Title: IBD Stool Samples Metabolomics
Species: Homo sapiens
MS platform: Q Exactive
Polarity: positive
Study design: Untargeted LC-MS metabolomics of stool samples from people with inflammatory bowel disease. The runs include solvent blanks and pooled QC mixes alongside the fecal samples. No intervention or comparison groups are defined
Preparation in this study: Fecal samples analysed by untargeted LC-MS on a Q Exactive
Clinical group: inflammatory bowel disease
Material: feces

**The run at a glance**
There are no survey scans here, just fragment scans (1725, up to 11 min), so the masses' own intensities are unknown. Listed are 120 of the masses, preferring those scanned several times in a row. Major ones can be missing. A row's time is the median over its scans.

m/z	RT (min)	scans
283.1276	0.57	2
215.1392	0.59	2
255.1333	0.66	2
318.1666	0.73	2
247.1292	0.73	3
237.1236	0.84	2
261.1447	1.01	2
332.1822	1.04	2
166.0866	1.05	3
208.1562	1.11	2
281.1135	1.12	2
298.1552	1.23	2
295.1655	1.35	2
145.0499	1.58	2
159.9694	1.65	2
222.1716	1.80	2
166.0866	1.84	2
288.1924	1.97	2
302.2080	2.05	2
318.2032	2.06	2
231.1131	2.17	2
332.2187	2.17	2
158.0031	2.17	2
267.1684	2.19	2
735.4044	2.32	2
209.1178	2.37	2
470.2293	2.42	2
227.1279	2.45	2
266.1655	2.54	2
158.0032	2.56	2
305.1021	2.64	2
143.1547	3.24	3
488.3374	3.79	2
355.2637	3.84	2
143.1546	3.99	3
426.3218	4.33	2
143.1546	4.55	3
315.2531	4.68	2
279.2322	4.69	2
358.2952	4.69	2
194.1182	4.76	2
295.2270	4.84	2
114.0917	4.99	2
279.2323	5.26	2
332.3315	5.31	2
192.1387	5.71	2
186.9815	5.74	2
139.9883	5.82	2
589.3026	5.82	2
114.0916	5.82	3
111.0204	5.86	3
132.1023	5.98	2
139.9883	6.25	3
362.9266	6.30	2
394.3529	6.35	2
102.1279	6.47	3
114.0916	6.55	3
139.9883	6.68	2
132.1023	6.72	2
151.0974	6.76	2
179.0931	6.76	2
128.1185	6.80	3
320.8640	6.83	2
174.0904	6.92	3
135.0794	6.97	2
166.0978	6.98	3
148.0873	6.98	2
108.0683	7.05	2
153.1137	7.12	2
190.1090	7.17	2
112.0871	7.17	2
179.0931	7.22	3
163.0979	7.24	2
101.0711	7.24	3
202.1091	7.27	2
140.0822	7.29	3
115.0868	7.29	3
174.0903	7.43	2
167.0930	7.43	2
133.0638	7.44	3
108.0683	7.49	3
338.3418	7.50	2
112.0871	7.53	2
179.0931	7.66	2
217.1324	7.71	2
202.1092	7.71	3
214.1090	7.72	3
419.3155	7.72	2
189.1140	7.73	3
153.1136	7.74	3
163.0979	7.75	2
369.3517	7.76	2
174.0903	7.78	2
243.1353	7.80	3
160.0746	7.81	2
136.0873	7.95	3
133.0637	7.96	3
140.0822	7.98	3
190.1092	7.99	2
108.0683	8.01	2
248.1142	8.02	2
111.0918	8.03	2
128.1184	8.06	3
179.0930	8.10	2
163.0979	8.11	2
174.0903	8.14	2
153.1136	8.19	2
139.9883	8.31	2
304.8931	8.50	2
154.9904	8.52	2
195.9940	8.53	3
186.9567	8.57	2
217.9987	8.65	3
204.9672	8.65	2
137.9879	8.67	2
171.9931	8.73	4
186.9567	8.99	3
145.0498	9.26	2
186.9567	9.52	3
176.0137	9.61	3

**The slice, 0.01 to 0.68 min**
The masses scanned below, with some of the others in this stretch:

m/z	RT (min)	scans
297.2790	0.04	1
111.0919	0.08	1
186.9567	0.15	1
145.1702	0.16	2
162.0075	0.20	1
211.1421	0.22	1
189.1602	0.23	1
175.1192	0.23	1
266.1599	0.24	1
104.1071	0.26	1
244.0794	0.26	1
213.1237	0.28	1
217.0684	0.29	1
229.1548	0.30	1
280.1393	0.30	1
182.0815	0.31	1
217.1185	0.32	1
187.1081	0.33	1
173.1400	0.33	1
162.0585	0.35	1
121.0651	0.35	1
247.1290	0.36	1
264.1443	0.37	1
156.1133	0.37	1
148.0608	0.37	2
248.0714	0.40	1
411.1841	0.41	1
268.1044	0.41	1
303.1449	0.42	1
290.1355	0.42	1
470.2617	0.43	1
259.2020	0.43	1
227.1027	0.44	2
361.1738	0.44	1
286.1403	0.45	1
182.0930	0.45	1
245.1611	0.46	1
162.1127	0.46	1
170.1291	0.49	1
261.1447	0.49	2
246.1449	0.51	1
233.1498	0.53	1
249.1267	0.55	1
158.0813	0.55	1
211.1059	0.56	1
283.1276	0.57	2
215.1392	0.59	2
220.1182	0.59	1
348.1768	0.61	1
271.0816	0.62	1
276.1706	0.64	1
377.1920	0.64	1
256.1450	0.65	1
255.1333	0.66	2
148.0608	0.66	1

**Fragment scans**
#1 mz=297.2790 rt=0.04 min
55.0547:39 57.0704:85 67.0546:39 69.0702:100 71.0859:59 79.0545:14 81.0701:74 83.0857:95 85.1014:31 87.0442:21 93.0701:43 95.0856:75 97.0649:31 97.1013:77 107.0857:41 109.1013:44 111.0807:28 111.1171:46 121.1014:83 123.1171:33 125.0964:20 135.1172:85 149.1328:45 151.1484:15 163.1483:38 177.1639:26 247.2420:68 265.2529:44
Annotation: A weak lead: FA 18:1 methyl ester, C19H36O2, [M+H]+.

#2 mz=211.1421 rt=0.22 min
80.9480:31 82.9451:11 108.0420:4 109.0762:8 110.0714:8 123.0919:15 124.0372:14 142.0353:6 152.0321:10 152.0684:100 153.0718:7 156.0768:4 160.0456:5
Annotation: [M+Na]+ of C9H20N2O2, probably Nepsilon,nepsilon,nepsilon-trimethyllysine, C[N+](C)(C)CCCCC(N)C(=O)[O-]. This ion alone may not settle the call.

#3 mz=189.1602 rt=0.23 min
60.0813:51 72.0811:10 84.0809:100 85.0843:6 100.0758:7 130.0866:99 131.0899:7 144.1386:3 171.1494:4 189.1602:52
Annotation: Appears at about the same time as scan 2, and the two masses fit one molecule, C9H20N2O2, as [M+Na]+ there and [M+H]+ here. Fragment formulas: 144.1386 C8H18NO+, 130.0866 C6H12NO2+, 84.0809 C5H10N+, 60.0813 C3H10N+. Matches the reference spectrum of Nepsilon,nepsilon,nepsilon-trimethyllysine. Formula C9H20N2O2, ion [M+H]+, structure C[N+](C)(C)CCCCC(N)C(=O)[O-]. No standard was run, so an isomer is possible. Compound class: Organic acids and derivatives > Carboxylic acids and derivatives.

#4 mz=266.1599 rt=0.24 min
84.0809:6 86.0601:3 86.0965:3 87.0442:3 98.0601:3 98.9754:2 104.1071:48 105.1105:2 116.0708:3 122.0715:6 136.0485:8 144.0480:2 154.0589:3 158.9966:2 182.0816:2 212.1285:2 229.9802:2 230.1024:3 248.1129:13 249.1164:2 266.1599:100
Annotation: Assigned product ions: 116.0708 C5H10NO2+, 104.1071 C5H14NO+, 84.0809 C5H10N+. [M]+ of C11H24NO6; a weak lead is C[N+](C)(C)CCOC1OC(CO)C(O)C(O)C1O or something close to it. Class: Organooxygen compounds.

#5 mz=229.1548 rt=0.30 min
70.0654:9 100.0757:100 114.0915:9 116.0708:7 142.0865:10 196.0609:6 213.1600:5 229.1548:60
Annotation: Assigned ions: 142.0865 C7H12NO2+, 116.0708 C5H10NO2+, 114.0915 C6H12NO+, 100.0757 C5H10NO+, 70.0654 C4H8N+. Ion formula C11H21N2O3+; adduct and structure open.
Ranked candidates:
Tmap, CC(C(=O)N1CCCC1C(=O)[O-])[N+](C)(C)C as [M]+: 23%
C[N+](C)(C)CCC(=O)N1CCCC1C(=O)O as [M]+ (in silico): 3%
none of these: 74%

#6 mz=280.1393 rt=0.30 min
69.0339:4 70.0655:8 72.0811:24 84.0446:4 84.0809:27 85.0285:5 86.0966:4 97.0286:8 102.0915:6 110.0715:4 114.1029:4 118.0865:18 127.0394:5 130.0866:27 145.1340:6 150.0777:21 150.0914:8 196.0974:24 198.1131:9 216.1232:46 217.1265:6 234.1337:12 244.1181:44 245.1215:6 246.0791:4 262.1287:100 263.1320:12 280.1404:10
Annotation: Ion C11H22NO7+, likely [M+H]+ of C11H21NO7; structure open. Class: Carboxylic acids and derivatives.
Ranked candidates for C11H21NO7 [M+H]+:
N-(1-Deoxy-1-fructosyl)valine, CC(C)C(NCC1(O)OC(CO)C(O)C1O)C(=O)O: 15%
CC(C)C(NCC(=O)C(O)C(O)C(O)CO)C(=O)O: 8%
N-(1-deoxy-fructopyranos-1-yl)-valine betaine, CC(C)C(NCC1(O)OCC(O)C(O)C1O)C(=O)O: 7%
none of these: 70%

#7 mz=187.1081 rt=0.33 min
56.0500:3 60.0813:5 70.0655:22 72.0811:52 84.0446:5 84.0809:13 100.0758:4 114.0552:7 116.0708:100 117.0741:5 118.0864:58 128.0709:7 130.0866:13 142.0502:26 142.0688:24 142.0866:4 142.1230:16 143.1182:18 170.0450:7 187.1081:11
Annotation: Ion formula C8H15N2O3+; adduct and structure open. Class: Carboxylic acids and derivatives. May be an in-source fragment.

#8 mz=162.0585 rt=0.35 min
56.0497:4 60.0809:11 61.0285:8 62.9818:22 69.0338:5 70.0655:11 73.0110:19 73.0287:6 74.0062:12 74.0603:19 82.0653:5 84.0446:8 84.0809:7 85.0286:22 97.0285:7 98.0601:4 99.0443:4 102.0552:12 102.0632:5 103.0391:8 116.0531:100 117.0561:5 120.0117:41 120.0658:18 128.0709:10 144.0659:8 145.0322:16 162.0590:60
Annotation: Assigned ions: 145.0322 C6H9O2S+, 120.0117 C3H6NO2S+, 116.0531 C5H10NS+, 85.0286 C4H5O2+, 74.0603 C3H8NO+, 73.0110 C3H5S+. Ion C6H12NO2S+, likely [M+H]+ of C6H11NO2S; structure open. Class: Carboxylic acids and derivatives.
Ranked candidates for C6H11NO2S [M+H]+:
S-allyl-L-cysteine, C=CCSCC(N)C(=O)O: 31%
6-methylthiomorpholine-3-carboxylic acid, CC1CNC(C(=O)O)CS1: 4%
none of these: 65%

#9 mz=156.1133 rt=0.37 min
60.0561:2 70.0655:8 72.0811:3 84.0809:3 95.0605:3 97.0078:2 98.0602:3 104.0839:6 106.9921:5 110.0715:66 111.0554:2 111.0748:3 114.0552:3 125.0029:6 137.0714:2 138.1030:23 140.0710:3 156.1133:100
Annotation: Assigned product ions: 138.1030 C7H12N3+, 110.0715 C5H8N3+, 70.0655 C4H8N+. Ion formula C7H14N3O+; adduct and structure open.

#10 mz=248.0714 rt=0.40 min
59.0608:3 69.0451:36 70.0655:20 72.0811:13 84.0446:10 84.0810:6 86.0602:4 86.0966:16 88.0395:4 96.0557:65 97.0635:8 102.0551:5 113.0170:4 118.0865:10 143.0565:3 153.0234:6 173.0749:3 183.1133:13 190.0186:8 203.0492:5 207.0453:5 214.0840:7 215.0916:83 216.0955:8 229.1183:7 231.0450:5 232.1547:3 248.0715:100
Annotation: Assigned ions: 214.0840 C9H8N7+, 190.0186 C7H4N5S+, 96.0557 C4H6N3+, 69.0451 C3H5N2+. Ion C9H10N7S+, likely [M+H]+ of C9H9N7S; structure open.
Ranked candidates for C9H9N7S [M+H]+:
1-methyl-3-(7H-purin-6-ylsulfanyl)pyrazol-4-amine, Cn1cc(N)c(Sc2ncnc3nc[nH]c23)n1: 15%
2-methyl-4-(7H-purin-6-ylsulfanyl)-1H-imidazol-5-amine, Cc1nc(Sc2ncnc3nc[nH]c23)c(N)[nH]1: 8%
none of these: 77%

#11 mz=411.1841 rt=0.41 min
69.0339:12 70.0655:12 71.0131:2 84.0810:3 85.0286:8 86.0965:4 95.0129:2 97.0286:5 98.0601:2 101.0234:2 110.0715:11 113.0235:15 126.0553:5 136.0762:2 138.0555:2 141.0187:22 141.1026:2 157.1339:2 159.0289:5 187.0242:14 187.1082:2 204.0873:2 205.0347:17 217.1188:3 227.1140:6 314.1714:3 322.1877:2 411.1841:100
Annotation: By mass alone: 141.0187 C6H5O4+, 113.0235 C5H5O3+, 110.0715 C5H8N3+, 70.0655 C4H8N+, 69.0339 C4H5O+. Often a marker: 110.0715 (histidine immonium), 70.0655 (proline immonium); isomers are possible.

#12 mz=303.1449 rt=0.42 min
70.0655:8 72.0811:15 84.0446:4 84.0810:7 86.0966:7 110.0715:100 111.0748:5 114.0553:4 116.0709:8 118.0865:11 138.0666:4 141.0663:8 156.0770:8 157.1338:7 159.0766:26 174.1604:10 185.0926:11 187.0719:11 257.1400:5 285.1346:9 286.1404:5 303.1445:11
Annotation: Fragments: 159.0766 C6H11N2O3+, 110.0715 C5H8N3+. Ion C15H19N4O3+, likely [M+H]+ of C15H18N4O3; structure open. Class: Carboxylic acids and derivatives.
Ranked candidates for C15H18N4O3 [M+H]+:
Histidinyl-Phenylalanine, NC(Cc1cnc[nH]1)C(=O)NC(Cc1ccccc1)C(=O)O: 47%
none of these: 53%

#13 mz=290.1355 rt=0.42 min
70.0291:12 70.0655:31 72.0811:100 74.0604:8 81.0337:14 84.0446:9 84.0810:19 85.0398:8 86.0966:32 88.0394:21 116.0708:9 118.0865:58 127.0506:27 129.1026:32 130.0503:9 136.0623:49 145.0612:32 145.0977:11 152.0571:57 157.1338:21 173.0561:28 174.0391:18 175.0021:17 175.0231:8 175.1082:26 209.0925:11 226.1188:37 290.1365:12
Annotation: Assigned product ions: 118.0865 C5H12NO2+, 72.0811 C4H10N+. Ion C11H20N3O6+, likely [M+H]+ of C11H19N3O6; structure open.
Ranked candidates for C11H19N3O6 [M+H]+:
Asp-Gly-Val, CC(C)C(NC(=O)CNC(=O)C(N)CC(=O)O)C(=O)O: 49%
none of these: 51%

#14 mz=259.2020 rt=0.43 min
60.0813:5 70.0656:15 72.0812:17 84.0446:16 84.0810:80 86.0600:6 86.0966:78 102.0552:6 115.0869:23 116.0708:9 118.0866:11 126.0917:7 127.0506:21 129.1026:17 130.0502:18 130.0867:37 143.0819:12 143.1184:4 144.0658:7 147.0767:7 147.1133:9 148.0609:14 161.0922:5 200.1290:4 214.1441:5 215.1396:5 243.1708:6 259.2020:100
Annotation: Assigned ions: 130.0867 C6H12NO2+, 130.0502 C5H8NO3+, 127.0506 C5H7N2O2+, 115.0869 C5H11N2O+, 86.0966 C5H12N+, 84.0810 C5H10N+. Ion formula C13H27N2O3+; adduct and structure open. Class: Carboxylic acids and derivatives.

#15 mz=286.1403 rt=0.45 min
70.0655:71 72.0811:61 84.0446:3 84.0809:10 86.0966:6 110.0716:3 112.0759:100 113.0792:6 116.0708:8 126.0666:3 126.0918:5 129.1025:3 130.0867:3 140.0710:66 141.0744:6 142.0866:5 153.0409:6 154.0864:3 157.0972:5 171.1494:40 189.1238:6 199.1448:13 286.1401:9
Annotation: Fragments: 140.0710 C7H10NO2+, 112.0759 C6H10NO+, 72.0811 C4H10N+, 70.0655 C4H8N+. Ion C12H20N3O5+, likely [M+H]+ of C12H19N3O5; structure open. Class: Carboxylic acids and derivatives.
Ranked candidates for C12H19N3O5 [M+H]+:
CC(=O)N1CCCC1C(=O)NC(CCC(N)=O)C(=O)O (in silico): 9%
CC(=O)N1CCCC1CC(=O)NCC(=O)NCC(=O)O (in silico): 3%
CC(=O)N1CCCC1C(=O)NC(CCC(=O)O)C(N)=O (in silico): 3%
none of these: 85%

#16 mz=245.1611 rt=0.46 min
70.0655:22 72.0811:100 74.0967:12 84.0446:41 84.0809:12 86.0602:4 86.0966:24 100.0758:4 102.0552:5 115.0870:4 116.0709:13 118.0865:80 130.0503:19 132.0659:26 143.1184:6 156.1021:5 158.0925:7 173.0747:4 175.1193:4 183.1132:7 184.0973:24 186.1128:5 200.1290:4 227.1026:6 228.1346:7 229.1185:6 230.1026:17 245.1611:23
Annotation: Peaks explained: 118.0865 C5H12NO2+, 72.0811 C4H10N+. Ion C10H21N4O3+, likely [M+H]+ of C10H20N4O3; structure open. Class: Carboxylic acids and derivatives.

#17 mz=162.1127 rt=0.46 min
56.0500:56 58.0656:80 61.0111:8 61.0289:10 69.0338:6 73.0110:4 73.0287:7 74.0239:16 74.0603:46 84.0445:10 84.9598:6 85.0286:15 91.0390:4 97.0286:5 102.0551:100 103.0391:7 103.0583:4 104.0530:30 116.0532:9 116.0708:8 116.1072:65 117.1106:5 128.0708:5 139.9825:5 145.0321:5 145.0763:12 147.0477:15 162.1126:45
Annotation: Peaks explained: 116.1072 C6H14NO+, 102.0551 C4H8NO2+, 58.0656 C3H8N+, 56.0500 C3H6N+. Ion formula C7H16NO3+; adduct and structure open. Class: Carboxylic acids and derivatives.

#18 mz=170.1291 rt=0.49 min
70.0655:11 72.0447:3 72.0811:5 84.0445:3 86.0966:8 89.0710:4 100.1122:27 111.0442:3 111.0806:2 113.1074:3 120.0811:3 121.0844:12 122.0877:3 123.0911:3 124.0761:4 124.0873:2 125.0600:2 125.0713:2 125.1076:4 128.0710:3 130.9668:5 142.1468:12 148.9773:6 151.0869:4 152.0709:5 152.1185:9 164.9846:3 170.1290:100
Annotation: Tentative composition C8H16N3O+.

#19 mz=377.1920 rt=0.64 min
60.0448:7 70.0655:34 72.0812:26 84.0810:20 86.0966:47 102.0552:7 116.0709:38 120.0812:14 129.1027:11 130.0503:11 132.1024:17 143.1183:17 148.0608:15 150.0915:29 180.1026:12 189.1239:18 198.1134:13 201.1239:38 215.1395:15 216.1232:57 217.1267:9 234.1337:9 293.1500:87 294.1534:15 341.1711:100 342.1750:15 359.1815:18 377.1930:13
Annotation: Peaks explained: 341.1711 C16H25N2O6+, 293.1500 C15H21N2O4+, 216.1232 C10H18NO4+, 201.1239 C9H17N2O3+, 116.0709 C5H10NO2+, 86.0966 C5H12N+. Ion C16H29N2O8+, likely [M+H]+ of C16H28N2O8; structure open. Class: Carboxylic acids and derivatives.

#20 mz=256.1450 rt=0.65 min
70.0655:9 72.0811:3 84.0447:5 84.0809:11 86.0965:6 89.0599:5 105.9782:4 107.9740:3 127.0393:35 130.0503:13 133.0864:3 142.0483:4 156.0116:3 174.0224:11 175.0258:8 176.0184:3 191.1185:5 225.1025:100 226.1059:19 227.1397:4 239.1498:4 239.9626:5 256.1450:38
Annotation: Precursor loses CH5N to 225.1025. By mass alone: 86.0965 C5H12N+, 84.0809 C5H10N+, 70.0655 C4H8N+.

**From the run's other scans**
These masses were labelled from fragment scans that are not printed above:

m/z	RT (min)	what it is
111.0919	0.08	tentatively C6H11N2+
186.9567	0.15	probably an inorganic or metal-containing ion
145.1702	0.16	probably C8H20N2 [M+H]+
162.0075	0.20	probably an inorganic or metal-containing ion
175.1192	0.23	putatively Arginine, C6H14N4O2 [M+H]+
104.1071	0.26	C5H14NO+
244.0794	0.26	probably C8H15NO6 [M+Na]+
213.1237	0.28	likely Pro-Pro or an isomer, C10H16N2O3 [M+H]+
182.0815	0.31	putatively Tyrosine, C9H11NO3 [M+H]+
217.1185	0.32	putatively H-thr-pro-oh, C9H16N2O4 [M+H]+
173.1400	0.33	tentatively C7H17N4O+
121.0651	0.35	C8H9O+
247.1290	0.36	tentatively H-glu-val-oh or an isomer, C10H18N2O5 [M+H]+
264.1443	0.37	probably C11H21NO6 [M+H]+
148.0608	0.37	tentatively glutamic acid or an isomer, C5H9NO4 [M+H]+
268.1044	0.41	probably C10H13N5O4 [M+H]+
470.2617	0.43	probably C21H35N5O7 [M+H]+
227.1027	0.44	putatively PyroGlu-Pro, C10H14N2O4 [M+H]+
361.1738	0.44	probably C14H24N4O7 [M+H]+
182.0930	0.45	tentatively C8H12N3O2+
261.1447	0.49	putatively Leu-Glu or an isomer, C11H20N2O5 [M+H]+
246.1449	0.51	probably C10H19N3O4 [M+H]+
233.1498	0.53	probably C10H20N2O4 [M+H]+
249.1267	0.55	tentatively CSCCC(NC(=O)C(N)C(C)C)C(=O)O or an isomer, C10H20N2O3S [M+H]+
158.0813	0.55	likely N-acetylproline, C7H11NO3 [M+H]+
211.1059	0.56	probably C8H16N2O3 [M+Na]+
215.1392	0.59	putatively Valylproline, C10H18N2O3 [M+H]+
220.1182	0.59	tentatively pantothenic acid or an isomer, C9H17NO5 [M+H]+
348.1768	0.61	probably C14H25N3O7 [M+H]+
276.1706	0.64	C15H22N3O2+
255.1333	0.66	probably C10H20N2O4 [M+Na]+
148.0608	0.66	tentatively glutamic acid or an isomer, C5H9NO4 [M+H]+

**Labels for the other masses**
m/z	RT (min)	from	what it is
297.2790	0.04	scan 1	tentatively FA 18:1 methyl ester, C19H36O2 [M+H]+
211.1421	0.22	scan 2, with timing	probably [M+Na]+ of the molecule that gives 189.1602 (putatively Nepsilon,nepsilon,nepsilon-trimethyllysine)
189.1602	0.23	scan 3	putatively Nepsilon,nepsilon,nepsilon-trimethyllysine, C9H20N2O2 [M+H]+
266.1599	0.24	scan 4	tentatively C[N+](C)(C)CCOC1OC(CO)C(O)C(O)C1O or an isomer, C11H24NO6 [M]+
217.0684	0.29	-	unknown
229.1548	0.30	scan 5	C11H21N2O3+
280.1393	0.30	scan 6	probably C11H21NO7 [M+H]+
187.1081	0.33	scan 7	C8H15N2O3+
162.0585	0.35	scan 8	probably C6H11NO2S [M+H]+
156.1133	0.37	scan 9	C7H14N3O+
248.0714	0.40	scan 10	probably C9H9N7S [M+H]+
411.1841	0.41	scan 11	unknown
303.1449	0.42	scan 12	probably C15H18N4O3 [M+H]+
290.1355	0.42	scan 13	probably C11H19N3O6 [M+H]+
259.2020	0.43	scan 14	C13H27N2O3+
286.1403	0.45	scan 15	probably C12H19N3O5 [M+H]+
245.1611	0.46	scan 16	probably C10H20N4O3 [M+H]+
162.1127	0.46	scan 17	C7H16NO3+
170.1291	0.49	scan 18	tentatively C8H16N3O+
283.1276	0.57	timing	probably [M+Na]+ of the molecule that gives 261.1447 (putatively Leu-Glu or an isomer)
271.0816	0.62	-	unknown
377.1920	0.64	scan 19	probably C16H28N2O8 [M+H]+
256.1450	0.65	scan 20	unknown

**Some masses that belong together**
- At 0.23 min, 2 masses probably come from one molecule, putatively Nepsilon,nepsilon,nepsilon-trimethyllysine (C9H20N2O2): 189.1602 [M+H]+ and 211.1421 [M+Na]+.
- At 0.49 min, 2 masses probably come from one molecule, putatively Leu-Glu or an isomer (C11H20N2O5): 261.1447 [M+H]+ and 283.1276 [M+Na]+.